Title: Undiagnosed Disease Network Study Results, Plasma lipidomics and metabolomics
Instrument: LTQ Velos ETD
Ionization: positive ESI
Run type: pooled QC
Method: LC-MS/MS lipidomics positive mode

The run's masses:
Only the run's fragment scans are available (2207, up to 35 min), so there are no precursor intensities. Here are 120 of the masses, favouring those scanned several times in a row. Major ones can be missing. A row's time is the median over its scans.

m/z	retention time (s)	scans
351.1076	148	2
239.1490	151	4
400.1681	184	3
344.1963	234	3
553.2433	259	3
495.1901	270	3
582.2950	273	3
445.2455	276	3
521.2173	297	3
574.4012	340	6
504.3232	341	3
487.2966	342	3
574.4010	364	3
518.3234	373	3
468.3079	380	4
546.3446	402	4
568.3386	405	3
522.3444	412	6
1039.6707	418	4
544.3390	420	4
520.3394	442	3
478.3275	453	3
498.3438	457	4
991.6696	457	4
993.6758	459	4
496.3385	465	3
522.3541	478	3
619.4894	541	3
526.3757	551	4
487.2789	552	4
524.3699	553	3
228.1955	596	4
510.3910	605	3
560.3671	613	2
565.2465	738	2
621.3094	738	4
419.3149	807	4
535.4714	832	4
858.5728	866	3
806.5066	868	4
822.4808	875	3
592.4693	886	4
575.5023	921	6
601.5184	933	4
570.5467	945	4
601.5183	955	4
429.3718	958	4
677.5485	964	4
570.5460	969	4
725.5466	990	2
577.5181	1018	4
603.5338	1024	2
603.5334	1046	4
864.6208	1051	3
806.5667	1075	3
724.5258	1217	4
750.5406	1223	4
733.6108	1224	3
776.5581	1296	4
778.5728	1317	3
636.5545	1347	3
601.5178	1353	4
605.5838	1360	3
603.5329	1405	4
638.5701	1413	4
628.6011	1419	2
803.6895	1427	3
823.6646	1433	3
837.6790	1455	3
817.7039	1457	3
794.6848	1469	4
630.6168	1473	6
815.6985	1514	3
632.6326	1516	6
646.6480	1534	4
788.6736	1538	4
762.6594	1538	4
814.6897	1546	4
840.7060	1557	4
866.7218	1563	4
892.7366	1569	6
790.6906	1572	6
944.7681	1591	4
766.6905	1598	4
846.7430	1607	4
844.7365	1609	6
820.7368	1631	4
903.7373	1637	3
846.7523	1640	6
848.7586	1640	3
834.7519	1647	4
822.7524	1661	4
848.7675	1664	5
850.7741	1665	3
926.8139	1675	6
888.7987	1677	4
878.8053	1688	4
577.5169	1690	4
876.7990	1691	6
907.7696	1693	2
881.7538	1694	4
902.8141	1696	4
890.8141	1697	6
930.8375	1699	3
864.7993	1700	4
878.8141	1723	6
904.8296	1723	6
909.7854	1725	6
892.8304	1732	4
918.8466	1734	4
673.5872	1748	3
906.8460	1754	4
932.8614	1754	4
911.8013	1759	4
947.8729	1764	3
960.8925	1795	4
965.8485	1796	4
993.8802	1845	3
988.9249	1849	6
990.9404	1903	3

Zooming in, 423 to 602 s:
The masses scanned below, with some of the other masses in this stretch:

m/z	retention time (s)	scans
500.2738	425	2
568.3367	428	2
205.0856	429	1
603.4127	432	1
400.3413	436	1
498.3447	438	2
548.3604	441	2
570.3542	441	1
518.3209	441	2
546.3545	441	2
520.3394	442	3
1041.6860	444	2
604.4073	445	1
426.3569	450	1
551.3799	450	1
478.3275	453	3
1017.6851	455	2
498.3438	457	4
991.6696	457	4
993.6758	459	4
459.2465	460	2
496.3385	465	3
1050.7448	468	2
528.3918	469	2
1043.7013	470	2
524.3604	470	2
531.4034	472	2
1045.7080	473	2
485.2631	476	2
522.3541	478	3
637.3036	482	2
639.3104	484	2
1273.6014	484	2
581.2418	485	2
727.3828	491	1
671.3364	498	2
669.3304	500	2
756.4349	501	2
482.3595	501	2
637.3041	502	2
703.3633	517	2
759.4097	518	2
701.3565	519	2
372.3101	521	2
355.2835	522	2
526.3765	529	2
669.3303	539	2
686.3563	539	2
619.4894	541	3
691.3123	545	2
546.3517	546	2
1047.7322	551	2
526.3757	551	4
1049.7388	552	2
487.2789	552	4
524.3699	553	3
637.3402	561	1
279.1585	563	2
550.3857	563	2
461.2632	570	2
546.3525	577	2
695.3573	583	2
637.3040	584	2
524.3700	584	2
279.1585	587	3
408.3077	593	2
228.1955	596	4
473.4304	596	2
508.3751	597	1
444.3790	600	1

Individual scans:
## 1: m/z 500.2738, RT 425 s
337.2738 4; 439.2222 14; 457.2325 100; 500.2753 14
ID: Tentatively the lipid LPE 18:2 (C23H44NO7P, [M+Na]+). Estimated probability 0.52.
Peaks: m/z 337.2738 C21H37O3+ | m/z 439.2222 C21H37NaO6P+ | m/z 457.2325 C21H39NaO7P+ | m/z 500.2753 C23H44NNaO7P+ precursor

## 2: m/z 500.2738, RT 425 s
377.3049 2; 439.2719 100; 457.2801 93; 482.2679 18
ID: The ion is C23H44NNaO7P+. A better scan would help confirm this.

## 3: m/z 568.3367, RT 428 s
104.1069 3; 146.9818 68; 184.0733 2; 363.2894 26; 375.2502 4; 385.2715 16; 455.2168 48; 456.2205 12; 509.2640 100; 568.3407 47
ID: Probably LPC 20:3, C28H52NO7P, as [M+Na]+. A better scan would help confirm this. Estimated probability 0.87.
Peaks: m/z 146.9818 C2H5NaO4P+ | m/z 363.2894 C23H39O3+ | m/z 375.2502 C21H36NaO4+ | m/z 455.2168 C21H37NaO7P+ | m/z 509.2640 C25H43NaO7P+ | m/z 568.3407 C28H52NNaO7P+ precursor

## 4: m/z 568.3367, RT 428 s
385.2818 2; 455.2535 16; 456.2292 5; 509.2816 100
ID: Best ion formula, uncertain: C28H52NNaO7P+. A better scan would help confirm this. Some main peaks are unassigned, so the spectrum may be mixed.

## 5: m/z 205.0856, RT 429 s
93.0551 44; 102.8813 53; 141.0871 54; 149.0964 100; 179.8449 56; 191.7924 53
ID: Best ion formula, uncertain: C12H13O3+.

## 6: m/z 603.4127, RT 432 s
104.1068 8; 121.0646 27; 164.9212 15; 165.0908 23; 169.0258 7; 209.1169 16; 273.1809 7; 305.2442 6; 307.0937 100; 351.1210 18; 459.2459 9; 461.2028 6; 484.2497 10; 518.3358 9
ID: Fragments with one fitting formula: 121.0646 C8H9O+, 104.1068 C5H14NO+. No confident formula. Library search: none.

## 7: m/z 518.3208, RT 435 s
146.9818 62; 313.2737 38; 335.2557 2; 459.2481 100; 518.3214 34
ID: Tentatively the lipid LPC 16:0 (C24H50NO7P, [M+Na]+). Estimated probability 0.64.
Peaks: m/z 146.9818 C2H5NaO4P+ | m/z 313.2737 C19H37O3+ | m/z 459.2481 C21H41NaO7P+ | m/z 518.3214 C24H50NNaO7P+ precursor

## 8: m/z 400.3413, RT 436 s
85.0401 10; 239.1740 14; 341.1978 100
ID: Best ion formula, uncertain: C23H46NO4+. Some main peaks are unassigned, so the spectrum may be mixed.

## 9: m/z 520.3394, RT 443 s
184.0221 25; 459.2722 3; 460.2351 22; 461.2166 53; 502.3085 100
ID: The ion is C26H51NO7P+. A better scan would help confirm this. Some main peaks are unassigned, so the spectrum may be mixed.

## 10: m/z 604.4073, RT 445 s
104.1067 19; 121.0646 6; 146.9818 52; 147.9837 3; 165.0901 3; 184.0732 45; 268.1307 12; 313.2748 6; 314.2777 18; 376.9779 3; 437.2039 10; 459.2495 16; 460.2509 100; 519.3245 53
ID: Fragments with one fitting formula: 121.0646 C8H9O+, 104.1067 C5H14NO+. Often a marker: 104.1067 (choline); isomers are possible. No confident formula. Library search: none.

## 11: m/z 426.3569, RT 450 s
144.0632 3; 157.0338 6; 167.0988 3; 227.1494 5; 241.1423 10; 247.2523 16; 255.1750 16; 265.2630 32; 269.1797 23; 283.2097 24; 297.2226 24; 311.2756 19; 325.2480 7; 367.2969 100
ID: Best ion formula, uncertain: C25H48NO4+. A better scan would help confirm this. Some main peaks are unassigned, so the spectrum may be mixed.

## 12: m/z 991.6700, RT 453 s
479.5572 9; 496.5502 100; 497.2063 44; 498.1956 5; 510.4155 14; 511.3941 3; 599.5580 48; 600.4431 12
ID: The ion is C48H101N2O14P2+. A better scan would help confirm this.

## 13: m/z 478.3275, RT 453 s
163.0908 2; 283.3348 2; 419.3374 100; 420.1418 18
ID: The ion is C24H49NO6P+. A better scan would help confirm this.

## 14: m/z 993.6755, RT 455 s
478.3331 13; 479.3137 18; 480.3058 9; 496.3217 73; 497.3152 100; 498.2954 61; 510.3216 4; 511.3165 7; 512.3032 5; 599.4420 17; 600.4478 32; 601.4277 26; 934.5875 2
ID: Best ion formula, uncertain: C48H101N2O14P2+. The selected precursor is its M+2 isotope peak. Estimated probability 0.72.

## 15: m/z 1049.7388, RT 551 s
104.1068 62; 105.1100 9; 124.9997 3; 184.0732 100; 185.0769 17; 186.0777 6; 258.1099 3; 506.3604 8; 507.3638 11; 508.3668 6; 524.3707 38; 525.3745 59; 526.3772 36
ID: The ion is C52H109N2O14P2+. The selected precursor is its M+2 isotope peak. Estimated probability 0.92.

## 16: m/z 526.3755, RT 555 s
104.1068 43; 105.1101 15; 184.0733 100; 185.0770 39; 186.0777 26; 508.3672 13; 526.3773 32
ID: Best ion formula, uncertain: C26H55NO7P+. The selected precursor is its M+2 isotope peak. Estimated probability 0.81.

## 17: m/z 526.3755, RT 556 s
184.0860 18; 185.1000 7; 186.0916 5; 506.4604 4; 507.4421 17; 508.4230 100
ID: Best ion formula, uncertain: C26H55NO7P+. The selected precursor is its M+2 isotope peak.

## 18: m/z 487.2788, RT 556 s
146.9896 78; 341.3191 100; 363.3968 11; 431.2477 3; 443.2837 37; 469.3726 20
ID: Best ion formula, uncertain: C23H45NaO7P+. A better scan would help confirm this.

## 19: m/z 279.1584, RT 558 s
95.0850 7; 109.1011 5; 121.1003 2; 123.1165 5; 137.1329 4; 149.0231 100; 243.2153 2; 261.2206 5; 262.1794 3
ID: Tentatively Dibutyl phthalate, CCCCOC(=O)c1ccccc1C(=O)OCCCC or a related isomer (C16H22O4, [M+H]+). Estimated probability 0.51.
Peaks: m/z 95.0850 C7H11+ | m/z 109.1011 C8H13+ | m/z 123.1165 C9H15+ | m/z 149.0231 C8H5O3+

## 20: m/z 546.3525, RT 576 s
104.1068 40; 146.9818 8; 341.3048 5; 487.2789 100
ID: Probably LPC 18:0, C26H54NO7P, as [M+Na]+. Estimated probability 0.70.
Peaks: m/z 104.1068 C5H14NO+ | m/z 146.9818 C2H5NaO4P+ | m/z 341.3048 C21H41O3+ | m/z 487.2789 C23H45NaO7P+

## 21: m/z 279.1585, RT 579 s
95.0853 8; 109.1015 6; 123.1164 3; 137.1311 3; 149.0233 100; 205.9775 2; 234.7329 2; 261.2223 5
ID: Tentatively Dibutyl phthalate, CCCCOC(=O)c1ccccc1C(=O)OCCCC or a related isomer (C16H22O4, [M+H]+). Estimated probability 0.51. Likely class: Benzene and substituted derivatives.
Peaks: m/z 95.0853 C7H11+ | m/z 109.1015 C8H13+ | m/z 149.0233 C8H5O3+

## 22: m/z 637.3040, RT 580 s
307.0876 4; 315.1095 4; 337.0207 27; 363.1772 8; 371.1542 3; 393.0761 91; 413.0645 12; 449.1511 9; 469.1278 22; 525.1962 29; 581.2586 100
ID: Best ion formula, uncertain: C33H51O8P2+. A better scan would help confirm this.

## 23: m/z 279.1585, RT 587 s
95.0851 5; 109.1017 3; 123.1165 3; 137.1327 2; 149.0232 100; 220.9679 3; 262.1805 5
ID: Tentatively Dibutyl phthalate, CCCCOC(=O)c1ccccc1C(=O)OCCCC or a related isomer (C16H22O4, [M+H]+). Estimated probability 0.52.
Peaks: m/z 95.0851 C7H11+ | m/z 149.0232 C8H5O3+

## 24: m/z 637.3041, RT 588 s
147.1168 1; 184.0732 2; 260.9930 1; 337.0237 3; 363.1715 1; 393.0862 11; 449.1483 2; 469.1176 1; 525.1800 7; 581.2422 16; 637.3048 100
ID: Tentatively CC(C)(C)c1ccc(OP2(=O)OCC3(CO2)COP(=O)(Oc2ccc(C(C)(C)C)cc2C(C)(C)C)OC3)c(C(C)(C)C)c1 (C33H50O8P2, [M+H]+). A better scan would help confirm this. Estimated probability 0.60.
Possible structures for C33H50O8P2 [M+H]+ (probability): CC(C)(C)c1ccc(OP2(=O)OCC3(CO2)COP(=O)(Oc2ccc(C(C)(C)C)cc2C(C)(C)C)OC3)c(C(C)(C)C)c1: 0.60 | none of these: 0.40
Peaks: m/z 147.1168 C11H15+ | m/z 337.0237 C11H15O8P2+ | m/z 393.0862 C15H23O8P2+ | m/z 449.1483 C19H31O8P2+ | m/z 469.1176 C21H27O8P2+ | m/z 525.1800 C25H35O8P2+ | m/z 581.2422 C29H43O8P2+ | m/z 637.3048 C33H51O8P2+ precursor

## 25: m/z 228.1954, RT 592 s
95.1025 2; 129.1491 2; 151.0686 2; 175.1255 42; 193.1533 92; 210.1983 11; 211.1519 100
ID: The ion is C13H26NO2+. A better scan would help confirm this. Some main peaks are unassigned, so the spectrum may be mixed.

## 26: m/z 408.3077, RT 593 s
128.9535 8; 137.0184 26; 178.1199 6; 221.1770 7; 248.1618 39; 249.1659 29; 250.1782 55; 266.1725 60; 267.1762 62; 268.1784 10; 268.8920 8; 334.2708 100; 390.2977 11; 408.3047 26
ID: Best ion formula, uncertain: C22H43NNaO4+. Another ion of the same compound would help confirm this. Estimated probability 0.76.
Peaks: m/z 178.1199 C9H17NNaO+ | m/z 248.1618 C13H23NNaO2+ | m/z 250.1782 C13H25NNaO2+ | m/z 266.1725 C13H25NNaO3+ | m/z 334.2708 C19H37NNaO2+ | m/z 390.2977 C22H41NNaO3+ | m/z 408.3047 C22H43NNaO4+ precursor

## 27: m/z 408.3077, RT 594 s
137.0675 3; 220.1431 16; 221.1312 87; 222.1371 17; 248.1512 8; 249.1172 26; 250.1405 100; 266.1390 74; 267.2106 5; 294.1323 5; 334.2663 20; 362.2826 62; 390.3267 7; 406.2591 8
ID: Best ion formula, uncertain: C22H43NNaO4+. Another ion of the same compound would help confirm this.

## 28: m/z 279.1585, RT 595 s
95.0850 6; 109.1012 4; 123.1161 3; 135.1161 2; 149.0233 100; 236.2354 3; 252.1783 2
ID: Tentatively Dibutyl phthalate, CCCCOC(=O)c1ccccc1C(=O)OCCCC or a related isomer (C16H22O4, [M+H]+). Estimated probability 0.51.
Peaks: m/z 95.0850 C7H11+ | m/z 109.1012 C8H13+ | m/z 149.0233 C8H5O3+

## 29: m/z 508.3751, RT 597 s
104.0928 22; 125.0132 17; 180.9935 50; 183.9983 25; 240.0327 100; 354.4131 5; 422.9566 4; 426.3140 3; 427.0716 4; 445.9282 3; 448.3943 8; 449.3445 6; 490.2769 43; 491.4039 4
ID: Best ion formula, uncertain: C26H55NO6P+.

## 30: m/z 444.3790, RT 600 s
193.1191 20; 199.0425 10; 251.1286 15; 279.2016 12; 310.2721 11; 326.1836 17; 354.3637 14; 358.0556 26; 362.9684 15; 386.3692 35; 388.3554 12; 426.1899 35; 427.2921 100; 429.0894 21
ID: Reads as siloxane background ion. A better scan would help confirm this. Estimated probability 0.93.

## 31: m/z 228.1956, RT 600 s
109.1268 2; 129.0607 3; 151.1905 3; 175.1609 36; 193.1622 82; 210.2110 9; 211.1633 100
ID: The ion is C13H26NO2+. A better scan would help confirm this. Some main peaks are unassigned, so the spectrum may be mixed.

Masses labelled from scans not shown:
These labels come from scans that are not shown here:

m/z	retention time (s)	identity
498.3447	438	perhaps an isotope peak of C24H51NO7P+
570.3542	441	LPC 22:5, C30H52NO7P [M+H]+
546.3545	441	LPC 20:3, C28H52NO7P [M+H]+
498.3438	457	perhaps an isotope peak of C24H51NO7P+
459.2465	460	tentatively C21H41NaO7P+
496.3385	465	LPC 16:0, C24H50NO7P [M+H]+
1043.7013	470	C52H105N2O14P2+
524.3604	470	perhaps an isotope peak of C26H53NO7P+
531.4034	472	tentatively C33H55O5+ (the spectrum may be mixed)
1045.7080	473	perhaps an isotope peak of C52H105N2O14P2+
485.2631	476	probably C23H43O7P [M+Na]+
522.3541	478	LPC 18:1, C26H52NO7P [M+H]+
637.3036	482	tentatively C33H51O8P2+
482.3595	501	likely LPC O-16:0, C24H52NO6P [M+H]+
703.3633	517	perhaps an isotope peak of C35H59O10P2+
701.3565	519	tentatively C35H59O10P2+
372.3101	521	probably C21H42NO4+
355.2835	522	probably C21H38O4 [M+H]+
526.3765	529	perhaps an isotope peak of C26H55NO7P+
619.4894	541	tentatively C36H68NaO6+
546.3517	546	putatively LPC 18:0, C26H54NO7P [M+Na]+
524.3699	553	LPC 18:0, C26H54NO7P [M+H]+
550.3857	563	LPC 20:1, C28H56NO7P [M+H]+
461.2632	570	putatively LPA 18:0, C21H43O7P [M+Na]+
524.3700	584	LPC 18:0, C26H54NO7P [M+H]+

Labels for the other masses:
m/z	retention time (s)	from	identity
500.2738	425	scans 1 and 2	tentatively LPE 18:2, C23H44NO7P [M+Na]+
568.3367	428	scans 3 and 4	likely LPC 20:3, C28H52NO7P [M+Na]+
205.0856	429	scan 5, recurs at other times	tentatively C12H13O3+ (perhaps background, or a peak's tail)
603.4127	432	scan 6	not assigned
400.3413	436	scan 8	tentatively C23H46NO4+ (the spectrum may be mixed)
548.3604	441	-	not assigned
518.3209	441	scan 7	tentatively LPC 16:0, C24H50NO7P [M+Na]+
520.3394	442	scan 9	probably C26H51NO7P+ (the spectrum may be mixed)
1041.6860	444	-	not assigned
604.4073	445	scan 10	not assigned
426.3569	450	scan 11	tentatively C25H48NO4+ (the spectrum may be mixed)
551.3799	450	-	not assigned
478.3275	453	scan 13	probably C24H49NO6P+
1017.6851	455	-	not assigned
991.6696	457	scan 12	probably C48H101N2O14P2+
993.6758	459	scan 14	perhaps an isotope peak of C48H101N2O14P2+
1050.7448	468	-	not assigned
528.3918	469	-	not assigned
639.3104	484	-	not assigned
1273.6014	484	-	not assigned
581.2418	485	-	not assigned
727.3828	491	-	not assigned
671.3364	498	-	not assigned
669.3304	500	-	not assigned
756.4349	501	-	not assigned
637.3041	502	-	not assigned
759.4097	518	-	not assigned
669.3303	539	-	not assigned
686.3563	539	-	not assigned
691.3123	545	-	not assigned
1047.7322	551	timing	probably [2M+H]+ of the molecule that gives 524.3699 (LPC 18:0)
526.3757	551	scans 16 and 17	perhaps an isotope peak of C26H55NO7P+
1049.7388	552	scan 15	perhaps an isotope peak of C52H109N2O14P2+
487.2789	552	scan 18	tentatively C23H45NaO7P+
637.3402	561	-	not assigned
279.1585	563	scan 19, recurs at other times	tentatively Dibutyl phthalate or an isomer, C16H22O4 [M+H]+, usually a lab contaminant (perhaps background, or a peak's tail)
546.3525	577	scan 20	likely LPC 18:0, C26H54NO7P [M+Na]+
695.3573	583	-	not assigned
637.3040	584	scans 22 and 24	tentatively CC(C)(C)c1ccc(OP2(=O)OCC3(CO2)COP(=O)(Oc2ccc(C(C)(C)C)cc2C(C)(C)C)OC3)c(C(C)(C)C)c1, C33H50O8P2 [M+H]+, usually a lab contaminant
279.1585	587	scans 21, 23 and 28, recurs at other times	tentatively Dibutyl phthalate or an isomer, C16H22O4 [M+H]+, usually a lab contaminant (perhaps background, or a peak's tail)
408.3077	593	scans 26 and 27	tentatively C22H43NNaO4+
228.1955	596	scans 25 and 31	probably C13H26NO2+ (the spectrum may be mixed)
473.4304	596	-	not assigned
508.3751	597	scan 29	tentatively C26H55NO6P+
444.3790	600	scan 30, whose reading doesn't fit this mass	not assigned

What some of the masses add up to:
- At 553 s, 2 masses probably come from one molecule, LPC 18:0 (C26H54NO7P): 524.3699 [M+H]+ and 1047.7322 [2M+H]+.